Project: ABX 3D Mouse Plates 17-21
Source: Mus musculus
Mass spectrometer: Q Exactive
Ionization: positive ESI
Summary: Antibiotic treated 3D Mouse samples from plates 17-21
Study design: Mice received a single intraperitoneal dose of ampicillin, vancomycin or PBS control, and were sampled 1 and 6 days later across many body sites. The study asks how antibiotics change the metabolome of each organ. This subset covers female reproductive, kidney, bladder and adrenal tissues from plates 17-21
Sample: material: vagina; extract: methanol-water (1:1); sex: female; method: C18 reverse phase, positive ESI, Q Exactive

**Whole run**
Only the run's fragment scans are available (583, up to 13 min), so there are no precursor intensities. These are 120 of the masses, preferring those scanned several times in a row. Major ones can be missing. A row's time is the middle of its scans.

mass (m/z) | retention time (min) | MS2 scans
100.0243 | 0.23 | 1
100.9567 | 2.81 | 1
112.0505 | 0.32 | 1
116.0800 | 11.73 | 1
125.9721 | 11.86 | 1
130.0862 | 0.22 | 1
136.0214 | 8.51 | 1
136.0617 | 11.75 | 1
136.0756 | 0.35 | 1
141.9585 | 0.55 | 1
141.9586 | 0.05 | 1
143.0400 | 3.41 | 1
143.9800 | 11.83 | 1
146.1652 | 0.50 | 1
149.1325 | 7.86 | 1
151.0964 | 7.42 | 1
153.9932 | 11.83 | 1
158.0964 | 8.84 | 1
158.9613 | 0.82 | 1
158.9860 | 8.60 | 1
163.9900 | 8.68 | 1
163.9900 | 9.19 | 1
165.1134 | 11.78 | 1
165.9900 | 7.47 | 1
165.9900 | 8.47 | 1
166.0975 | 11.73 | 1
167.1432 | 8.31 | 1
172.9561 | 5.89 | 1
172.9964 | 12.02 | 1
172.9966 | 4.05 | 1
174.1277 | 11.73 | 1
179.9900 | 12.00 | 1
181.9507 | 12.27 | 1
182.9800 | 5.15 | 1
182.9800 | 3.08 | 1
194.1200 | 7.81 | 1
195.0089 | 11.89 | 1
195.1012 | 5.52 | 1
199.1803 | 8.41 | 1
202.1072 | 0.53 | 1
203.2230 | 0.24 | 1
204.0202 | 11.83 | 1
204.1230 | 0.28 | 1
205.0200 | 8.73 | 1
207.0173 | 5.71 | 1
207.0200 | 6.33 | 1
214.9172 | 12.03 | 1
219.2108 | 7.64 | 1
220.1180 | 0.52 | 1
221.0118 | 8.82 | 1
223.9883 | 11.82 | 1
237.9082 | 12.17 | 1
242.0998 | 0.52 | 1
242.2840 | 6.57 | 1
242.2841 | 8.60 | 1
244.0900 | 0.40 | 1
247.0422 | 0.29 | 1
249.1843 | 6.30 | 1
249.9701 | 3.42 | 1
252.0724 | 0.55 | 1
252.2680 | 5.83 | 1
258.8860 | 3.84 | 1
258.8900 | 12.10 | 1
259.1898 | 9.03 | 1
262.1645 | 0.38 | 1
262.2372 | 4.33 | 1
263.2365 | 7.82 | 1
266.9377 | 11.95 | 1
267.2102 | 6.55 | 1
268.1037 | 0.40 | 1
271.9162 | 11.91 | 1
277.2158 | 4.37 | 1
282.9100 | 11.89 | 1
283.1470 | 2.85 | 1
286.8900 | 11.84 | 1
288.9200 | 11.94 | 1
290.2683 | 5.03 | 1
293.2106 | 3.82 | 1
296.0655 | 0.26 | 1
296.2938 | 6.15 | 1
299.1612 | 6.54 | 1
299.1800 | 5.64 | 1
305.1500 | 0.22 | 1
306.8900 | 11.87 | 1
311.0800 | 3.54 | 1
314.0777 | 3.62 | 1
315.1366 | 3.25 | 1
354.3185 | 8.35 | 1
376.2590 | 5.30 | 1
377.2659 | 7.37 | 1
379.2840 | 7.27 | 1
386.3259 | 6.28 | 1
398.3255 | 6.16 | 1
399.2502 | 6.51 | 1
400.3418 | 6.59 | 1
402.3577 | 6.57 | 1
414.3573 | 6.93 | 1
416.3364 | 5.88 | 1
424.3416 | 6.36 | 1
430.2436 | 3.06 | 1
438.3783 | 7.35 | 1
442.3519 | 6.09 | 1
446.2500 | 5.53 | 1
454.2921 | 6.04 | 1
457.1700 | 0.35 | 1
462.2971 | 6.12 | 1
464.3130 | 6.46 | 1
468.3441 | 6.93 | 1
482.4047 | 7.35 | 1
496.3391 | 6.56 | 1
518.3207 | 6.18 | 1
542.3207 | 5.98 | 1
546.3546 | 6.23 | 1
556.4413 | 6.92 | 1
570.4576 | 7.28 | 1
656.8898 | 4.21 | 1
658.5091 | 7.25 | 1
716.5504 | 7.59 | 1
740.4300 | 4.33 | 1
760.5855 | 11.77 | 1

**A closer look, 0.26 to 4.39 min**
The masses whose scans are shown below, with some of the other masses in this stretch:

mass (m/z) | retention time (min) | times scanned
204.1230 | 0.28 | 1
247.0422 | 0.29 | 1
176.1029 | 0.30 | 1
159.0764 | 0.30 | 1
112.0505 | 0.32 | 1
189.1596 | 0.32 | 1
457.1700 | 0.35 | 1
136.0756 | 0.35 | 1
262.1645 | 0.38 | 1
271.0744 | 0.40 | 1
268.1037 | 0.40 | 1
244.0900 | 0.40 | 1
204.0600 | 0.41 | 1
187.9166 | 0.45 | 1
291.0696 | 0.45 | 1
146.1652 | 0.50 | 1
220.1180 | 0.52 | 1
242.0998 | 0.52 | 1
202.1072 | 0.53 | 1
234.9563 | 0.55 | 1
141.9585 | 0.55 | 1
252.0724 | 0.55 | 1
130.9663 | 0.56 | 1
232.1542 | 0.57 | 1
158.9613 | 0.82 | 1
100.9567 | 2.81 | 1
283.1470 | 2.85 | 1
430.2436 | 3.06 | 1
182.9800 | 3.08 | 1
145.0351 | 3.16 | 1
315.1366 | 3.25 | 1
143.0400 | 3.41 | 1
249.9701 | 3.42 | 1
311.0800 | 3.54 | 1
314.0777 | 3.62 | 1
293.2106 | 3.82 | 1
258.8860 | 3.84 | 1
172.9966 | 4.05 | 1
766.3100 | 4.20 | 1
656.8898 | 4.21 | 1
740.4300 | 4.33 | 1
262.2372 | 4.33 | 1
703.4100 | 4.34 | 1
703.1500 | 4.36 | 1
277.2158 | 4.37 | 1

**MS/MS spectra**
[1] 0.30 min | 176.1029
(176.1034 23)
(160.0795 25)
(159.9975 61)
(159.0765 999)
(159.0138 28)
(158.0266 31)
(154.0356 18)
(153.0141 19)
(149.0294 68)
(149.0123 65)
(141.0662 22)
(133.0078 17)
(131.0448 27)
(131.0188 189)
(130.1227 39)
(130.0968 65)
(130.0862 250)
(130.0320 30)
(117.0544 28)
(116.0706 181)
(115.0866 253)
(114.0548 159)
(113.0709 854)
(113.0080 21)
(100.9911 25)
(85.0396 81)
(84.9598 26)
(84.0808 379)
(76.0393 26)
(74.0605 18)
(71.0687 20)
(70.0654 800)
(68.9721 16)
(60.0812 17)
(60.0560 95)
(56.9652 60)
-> Tentative: Citrulline (C6H13N3O3, [M+H]+), NC(=O)NCCCC(N)C(=O)O, or a close isomer.
Assigned peaks:
70.0654: C4H8N+
113.0709: C5H9N2O+
114.0548: C5H8NO2+
115.0866: C5H11N2O+
116.0706: C5H10NO2+
130.0968: C5H12N3O+
141.0662: C6H9N2O2+
159.0765: C6H11N2O3+
176.1034: precursor

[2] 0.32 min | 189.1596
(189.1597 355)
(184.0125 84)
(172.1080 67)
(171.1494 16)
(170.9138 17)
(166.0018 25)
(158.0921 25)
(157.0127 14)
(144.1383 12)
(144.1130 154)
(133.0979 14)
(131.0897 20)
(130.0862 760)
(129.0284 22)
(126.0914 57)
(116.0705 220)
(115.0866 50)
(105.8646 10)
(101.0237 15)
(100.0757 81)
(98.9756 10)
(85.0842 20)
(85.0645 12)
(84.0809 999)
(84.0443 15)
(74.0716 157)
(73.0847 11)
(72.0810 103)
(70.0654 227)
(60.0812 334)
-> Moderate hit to Nepsilon,nepsilon,nepsilon-trimethyllysine, NC(CCCC[N+](C)(C)C)C(=O)[O-]; C9H20N2O2 as [M+H]+. The formula is firmer than the structure.
Assigned peaks:
60.0812: C3H10N+
84.0809: C5H10N+
130.0862: C6H12NO2+
144.1383: C8H18NO+
189.1597: precursor

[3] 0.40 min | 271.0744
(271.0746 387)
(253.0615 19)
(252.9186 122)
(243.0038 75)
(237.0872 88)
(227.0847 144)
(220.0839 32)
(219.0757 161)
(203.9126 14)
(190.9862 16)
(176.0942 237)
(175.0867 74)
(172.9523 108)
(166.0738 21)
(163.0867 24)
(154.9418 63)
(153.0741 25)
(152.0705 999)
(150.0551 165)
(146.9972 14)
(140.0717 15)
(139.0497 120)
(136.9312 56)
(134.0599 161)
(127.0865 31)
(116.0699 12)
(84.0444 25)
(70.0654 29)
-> [M+H]+ of C11H14N2O4S; best candidate, uncertain: Cc1ncc(CO)c(C2NC(C(=O)O)CS2)c1O. (p = 0.53).
Structure candidates for C11H14N2O4S [M+H]+, most likely first:
53% Cc1ncc(CO)c(C2NC(C(=O)O)CS2)c1O
7% Cc1ncc(CO)c(C=NC(CS)C(=O)O)c1O (in silico)
40% other
Assigned peaks:
134.0599: C8H8NO+
139.0497: C6H7N2O2+
150.0551: C8H8NO2+
152.0705: C8H10NO2+
175.0867: C10H11N2O+
176.0942: C10H12N2O+•
219.0757: C11H11N2O3+
227.0847: C10H15N2O2S+
237.0872: C11H13N2O4+
271.0746: precursor

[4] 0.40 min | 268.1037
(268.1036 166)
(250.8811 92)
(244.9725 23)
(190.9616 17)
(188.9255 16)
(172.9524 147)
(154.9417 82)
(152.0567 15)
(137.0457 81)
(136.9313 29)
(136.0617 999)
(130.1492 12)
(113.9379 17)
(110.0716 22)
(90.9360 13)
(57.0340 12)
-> Ion C10H14N5O4+, likely [M+H]+ of C10H13N5O4; structure open. A better scan would help confirm this. (p = 0.72).
Structure candidates for C10H13N5O4 [M+H]+, most likely first:
35% Adenosine, Nc1ncnc2c1ncn2C1OC(CO)C(O)C1O
5% 2-(hydroxymethyl)-5-(2-imino-1H-purin-9-yl)oxolane-3,4-diol, N=c1nc2c(c[nH]1)ncn2C1OC(CO)C(O)C1O
4% 2-(6-aminopurin-9-yl)-5-methoxyoxolane-3,4-diol, COC1OC(n2cnc3c(N)ncnc32)C(O)C1O
56% other
Assigned peaks:
136.0617: C5H6N5+
137.0457: C5H5N4O+
268.1036: precursor

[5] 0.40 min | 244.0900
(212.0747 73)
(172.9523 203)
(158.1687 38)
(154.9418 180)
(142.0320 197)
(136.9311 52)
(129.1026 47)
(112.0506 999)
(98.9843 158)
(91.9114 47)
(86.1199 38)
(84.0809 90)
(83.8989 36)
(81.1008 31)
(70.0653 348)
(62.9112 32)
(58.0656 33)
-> Tentative composition C7H15N3NaO5+. This ion alone may not settle the call. (p = 0.75).
Assigned peaks:
70.0653: C4H8N+
84.0809: C5H10N+
112.0506: C4H6N3O+
129.1026: C6H13N2O+

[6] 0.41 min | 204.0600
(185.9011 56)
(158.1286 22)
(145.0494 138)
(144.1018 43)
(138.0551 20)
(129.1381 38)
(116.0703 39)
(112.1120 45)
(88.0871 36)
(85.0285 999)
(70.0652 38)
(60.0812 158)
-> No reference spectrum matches. No confident formula.

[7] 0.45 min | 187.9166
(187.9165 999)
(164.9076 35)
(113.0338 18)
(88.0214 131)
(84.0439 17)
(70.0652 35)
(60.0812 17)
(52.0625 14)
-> Likely inorganic or metal-containing ion. A better scan would help confirm this. (p = 0.78)

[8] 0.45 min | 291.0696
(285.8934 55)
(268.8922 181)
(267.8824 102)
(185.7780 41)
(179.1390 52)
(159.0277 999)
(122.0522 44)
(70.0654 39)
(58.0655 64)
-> Likely Inosine, O=c1nc[nH]c2c1ncn2C1OC(CO)C(O)C1O (C10H12N4O5, [M+Na]+). (p = 0.74).
Structure candidates for C10H12N4O5 [M+Na]+, most likely first:
74% Inosine, O=c1nc[nH]c2c1ncn2C1OC(CO)C(O)C1O
4% Allopurinol riboside, OCC1OC(n2ncc3c(O)ncnc32)C(O)C1O
22% other
Assigned peaks:
58.0655: C3H8N+
159.0277: C5H4N4NaO+

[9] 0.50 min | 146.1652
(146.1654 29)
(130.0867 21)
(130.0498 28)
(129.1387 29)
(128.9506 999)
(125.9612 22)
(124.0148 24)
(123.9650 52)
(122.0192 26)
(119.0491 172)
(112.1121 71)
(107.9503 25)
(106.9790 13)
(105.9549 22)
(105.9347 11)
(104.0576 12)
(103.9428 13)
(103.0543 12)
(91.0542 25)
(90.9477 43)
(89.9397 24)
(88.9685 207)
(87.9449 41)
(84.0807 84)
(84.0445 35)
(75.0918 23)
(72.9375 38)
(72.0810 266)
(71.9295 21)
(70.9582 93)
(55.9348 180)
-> Ion formula C7H20N3+; adduct and structure open. Some main peaks are unassigned, so the spectrum may be mixed.

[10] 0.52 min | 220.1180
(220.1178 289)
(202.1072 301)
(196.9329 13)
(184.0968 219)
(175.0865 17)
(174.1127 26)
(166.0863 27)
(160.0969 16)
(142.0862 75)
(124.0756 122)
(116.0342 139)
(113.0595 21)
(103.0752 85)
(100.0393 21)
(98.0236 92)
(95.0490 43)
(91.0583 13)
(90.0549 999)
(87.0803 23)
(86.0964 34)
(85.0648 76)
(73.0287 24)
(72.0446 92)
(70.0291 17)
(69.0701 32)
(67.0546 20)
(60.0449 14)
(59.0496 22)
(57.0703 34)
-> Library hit: pantothenic acid; C9H17NO5; [M+H]+; CC(C)(CO)C(O)C(=O)NCCC(=O)O. No standard was run, so an isomer is possible.
Assigned peaks:
57.0703: C4H9+
59.0496: C3H7O+
67.0546: C5H7+
69.0701: C5H9+
70.0291: C3H4NO+
72.0446: C3H6NO+
73.0287: C3H5O2+
85.0648: C5H9O+
86.0964: C5H12N+
87.0803: C5H11O+
90.0549: C3H8NO2+
95.0490: C6H7O+
98.0236: C4H4NO2+
100.0393: C4H6NO2+
103.0752: C5H11O2+ (piece *C(O)C(C)(C)CO)
113.0595: C6H9O2+
116.0342: C4H6NO3+ (piece *C(=O)NCCC(=O)O)
124.0756: C7H10NO+
142.0862: C7H12NO2+
160.0969: C7H14NO3+ (piece *CNC(=O)C(O)C(C)(C)CO)
166.0863: C9H12NO2+
174.1127: C8H16NO3+
184.0968: C9H14NO3+
202.1072: C9H16NO4+
220.1178: precursor

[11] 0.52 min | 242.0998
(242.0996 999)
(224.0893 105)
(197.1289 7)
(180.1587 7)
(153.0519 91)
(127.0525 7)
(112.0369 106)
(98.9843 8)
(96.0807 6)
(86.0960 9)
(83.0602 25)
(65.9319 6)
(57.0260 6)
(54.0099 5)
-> Comes out with scan 10, and together they fit one molecule, C9H17NO5, as [M+H]+ there and [M+Na]+ here. Likely pantothenic acid, CC(C)(CO)C(O)C(=O)NCCC(=O)O (C9H17NO5, [M+Na]+). (p = 0.83).
Structure candidates for C9H17NO5 [M+Na]+, most likely first:
83% pantothenic acid, CC(C)(CO)C(O)C(=O)NCCC(=O)O
17% other
Assigned peaks:
86.0960: C5H12N+
96.0807: C6H10N+
112.0369: C3H7NNaO2+
153.0519: C6H10NaO3+
224.0893: C9H15NNaO4+
242.0996: precursor

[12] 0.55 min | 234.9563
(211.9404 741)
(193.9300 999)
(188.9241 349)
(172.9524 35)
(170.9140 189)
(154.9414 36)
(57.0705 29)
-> Likely inorganic or metal-containing ion. (p = 0.80)

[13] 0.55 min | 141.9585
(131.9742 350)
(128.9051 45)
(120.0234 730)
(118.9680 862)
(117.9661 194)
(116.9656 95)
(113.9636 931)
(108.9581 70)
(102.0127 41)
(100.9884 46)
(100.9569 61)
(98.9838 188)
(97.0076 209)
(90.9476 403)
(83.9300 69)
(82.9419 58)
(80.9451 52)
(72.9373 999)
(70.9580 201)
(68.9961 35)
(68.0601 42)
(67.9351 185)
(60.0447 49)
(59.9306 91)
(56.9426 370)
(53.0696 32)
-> Likely inorganic or metal-containing ion. (p = 0.80)

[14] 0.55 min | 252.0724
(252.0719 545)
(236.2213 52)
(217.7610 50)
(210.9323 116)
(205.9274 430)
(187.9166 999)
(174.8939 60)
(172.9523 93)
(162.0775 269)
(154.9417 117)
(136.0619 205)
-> Ion formula C9H10N5O4+; adduct and structure open. A better scan would help confirm this. Some main peaks are unassigned, so the spectrum may be mixed.

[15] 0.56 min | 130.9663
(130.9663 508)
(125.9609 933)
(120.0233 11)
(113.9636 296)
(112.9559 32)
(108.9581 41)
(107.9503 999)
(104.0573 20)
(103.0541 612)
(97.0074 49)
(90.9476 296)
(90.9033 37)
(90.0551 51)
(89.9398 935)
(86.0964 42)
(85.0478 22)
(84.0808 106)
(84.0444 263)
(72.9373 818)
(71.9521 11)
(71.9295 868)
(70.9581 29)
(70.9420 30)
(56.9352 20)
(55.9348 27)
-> Likely inorganic or metal-containing ion. (p = 0.80)

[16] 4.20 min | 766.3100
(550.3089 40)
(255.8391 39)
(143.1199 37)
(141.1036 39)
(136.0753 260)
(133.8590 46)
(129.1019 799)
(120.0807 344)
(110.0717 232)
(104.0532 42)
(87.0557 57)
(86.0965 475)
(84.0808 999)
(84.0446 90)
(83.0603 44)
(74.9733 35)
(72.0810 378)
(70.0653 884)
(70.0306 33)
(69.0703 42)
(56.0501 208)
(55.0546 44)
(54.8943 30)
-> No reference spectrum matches. No confident formula.

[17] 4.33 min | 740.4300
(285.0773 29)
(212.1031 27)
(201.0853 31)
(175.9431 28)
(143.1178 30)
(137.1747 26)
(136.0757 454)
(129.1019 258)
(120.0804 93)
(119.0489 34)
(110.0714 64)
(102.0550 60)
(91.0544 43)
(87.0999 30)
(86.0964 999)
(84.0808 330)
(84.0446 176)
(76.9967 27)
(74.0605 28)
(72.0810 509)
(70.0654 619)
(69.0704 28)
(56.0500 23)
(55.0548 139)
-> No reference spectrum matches. No confident formula.

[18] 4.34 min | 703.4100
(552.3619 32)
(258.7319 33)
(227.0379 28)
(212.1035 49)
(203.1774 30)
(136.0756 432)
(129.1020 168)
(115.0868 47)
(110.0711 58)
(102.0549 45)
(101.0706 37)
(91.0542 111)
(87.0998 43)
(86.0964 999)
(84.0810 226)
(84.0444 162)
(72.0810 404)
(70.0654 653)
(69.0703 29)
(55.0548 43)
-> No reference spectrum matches. No confident formula.

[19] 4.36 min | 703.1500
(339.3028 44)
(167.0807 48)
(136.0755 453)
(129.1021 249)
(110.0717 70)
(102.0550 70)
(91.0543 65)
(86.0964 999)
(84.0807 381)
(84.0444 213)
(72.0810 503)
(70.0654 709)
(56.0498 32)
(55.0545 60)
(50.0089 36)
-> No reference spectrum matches. No confident formula.

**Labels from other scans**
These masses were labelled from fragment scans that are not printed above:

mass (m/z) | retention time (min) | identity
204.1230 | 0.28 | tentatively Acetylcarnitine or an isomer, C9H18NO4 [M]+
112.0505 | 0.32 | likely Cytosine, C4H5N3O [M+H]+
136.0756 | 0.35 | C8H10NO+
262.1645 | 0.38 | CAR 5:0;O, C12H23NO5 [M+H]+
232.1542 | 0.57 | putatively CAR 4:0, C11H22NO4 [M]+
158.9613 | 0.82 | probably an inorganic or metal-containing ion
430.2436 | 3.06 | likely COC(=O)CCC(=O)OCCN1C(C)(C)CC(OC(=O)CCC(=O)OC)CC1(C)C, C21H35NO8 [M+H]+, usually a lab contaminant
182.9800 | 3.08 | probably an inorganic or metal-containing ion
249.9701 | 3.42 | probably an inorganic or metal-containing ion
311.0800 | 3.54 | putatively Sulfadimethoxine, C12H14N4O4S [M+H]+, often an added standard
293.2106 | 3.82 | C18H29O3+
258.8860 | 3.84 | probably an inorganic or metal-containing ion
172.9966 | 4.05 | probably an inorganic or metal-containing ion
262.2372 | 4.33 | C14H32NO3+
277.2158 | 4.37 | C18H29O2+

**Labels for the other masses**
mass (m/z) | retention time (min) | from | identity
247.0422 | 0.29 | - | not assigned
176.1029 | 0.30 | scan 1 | tentatively Citrulline or an isomer, C6H13N3O3 [M+H]+
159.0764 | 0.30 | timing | probably [M+H-NH3]+ of the molecule that gives 176.1029 (tentatively Citrulline or an isomer)
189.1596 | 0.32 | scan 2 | tentatively Nepsilon,nepsilon,nepsilon-trimethyllysine or an isomer, C9H20N2O2 [M+H]+
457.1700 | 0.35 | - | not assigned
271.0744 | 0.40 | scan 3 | tentatively Cc1ncc(CO)c(C2NC(C(=O)O)CS2)c1O, C11H14N2O4S [M+H]+
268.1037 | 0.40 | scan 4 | probably C10H13N5O4 [M+H]+
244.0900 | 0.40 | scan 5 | tentatively C7H15N3NaO5+
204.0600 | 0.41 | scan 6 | not assigned
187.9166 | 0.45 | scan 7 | probably an inorganic or metal-containing ion
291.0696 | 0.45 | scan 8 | likely Inosine, C10H12N4O5 [M+Na]+
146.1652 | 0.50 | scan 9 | probably C7H20N3+ (the spectrum may be mixed)
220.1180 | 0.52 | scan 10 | putatively pantothenic acid, C9H17NO5 [M+H]+
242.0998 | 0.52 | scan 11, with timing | probably [M+Na]+ of the molecule that gives 220.1180 (putatively pantothenic acid)
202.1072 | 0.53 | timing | probably [M+H-H2O]+ of the molecule that gives 220.1180 (putatively pantothenic acid)
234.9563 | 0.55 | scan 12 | probably an inorganic or metal-containing ion
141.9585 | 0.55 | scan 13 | probably an inorganic or metal-containing ion
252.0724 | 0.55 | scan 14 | probably C9H10N5O4+ (the spectrum may be mixed)
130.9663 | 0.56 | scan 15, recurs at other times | probably an inorganic or metal-containing ion (perhaps background, or a peak's tail)
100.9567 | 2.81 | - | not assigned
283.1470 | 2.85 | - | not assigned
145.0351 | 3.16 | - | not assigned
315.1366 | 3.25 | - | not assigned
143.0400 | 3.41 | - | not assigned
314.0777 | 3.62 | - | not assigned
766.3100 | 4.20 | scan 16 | not assigned
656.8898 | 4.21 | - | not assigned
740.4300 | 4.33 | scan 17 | not assigned
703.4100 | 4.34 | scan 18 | not assigned
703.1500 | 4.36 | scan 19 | not assigned

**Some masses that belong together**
- At 0.30 min, 2 masses probably come from one molecule, tentatively Citrulline or an isomer (C6H13N3O3): 176.1029 [M+H]+ and 159.0764 [M+H-NH3]+.
- At 0.52 min, 3 masses probably come from one molecule, putatively pantothenic acid (C9H17NO5): 220.1180 [M+H]+, 242.0998 [M+Na]+ and 202.1072 [M+H-H2O]+.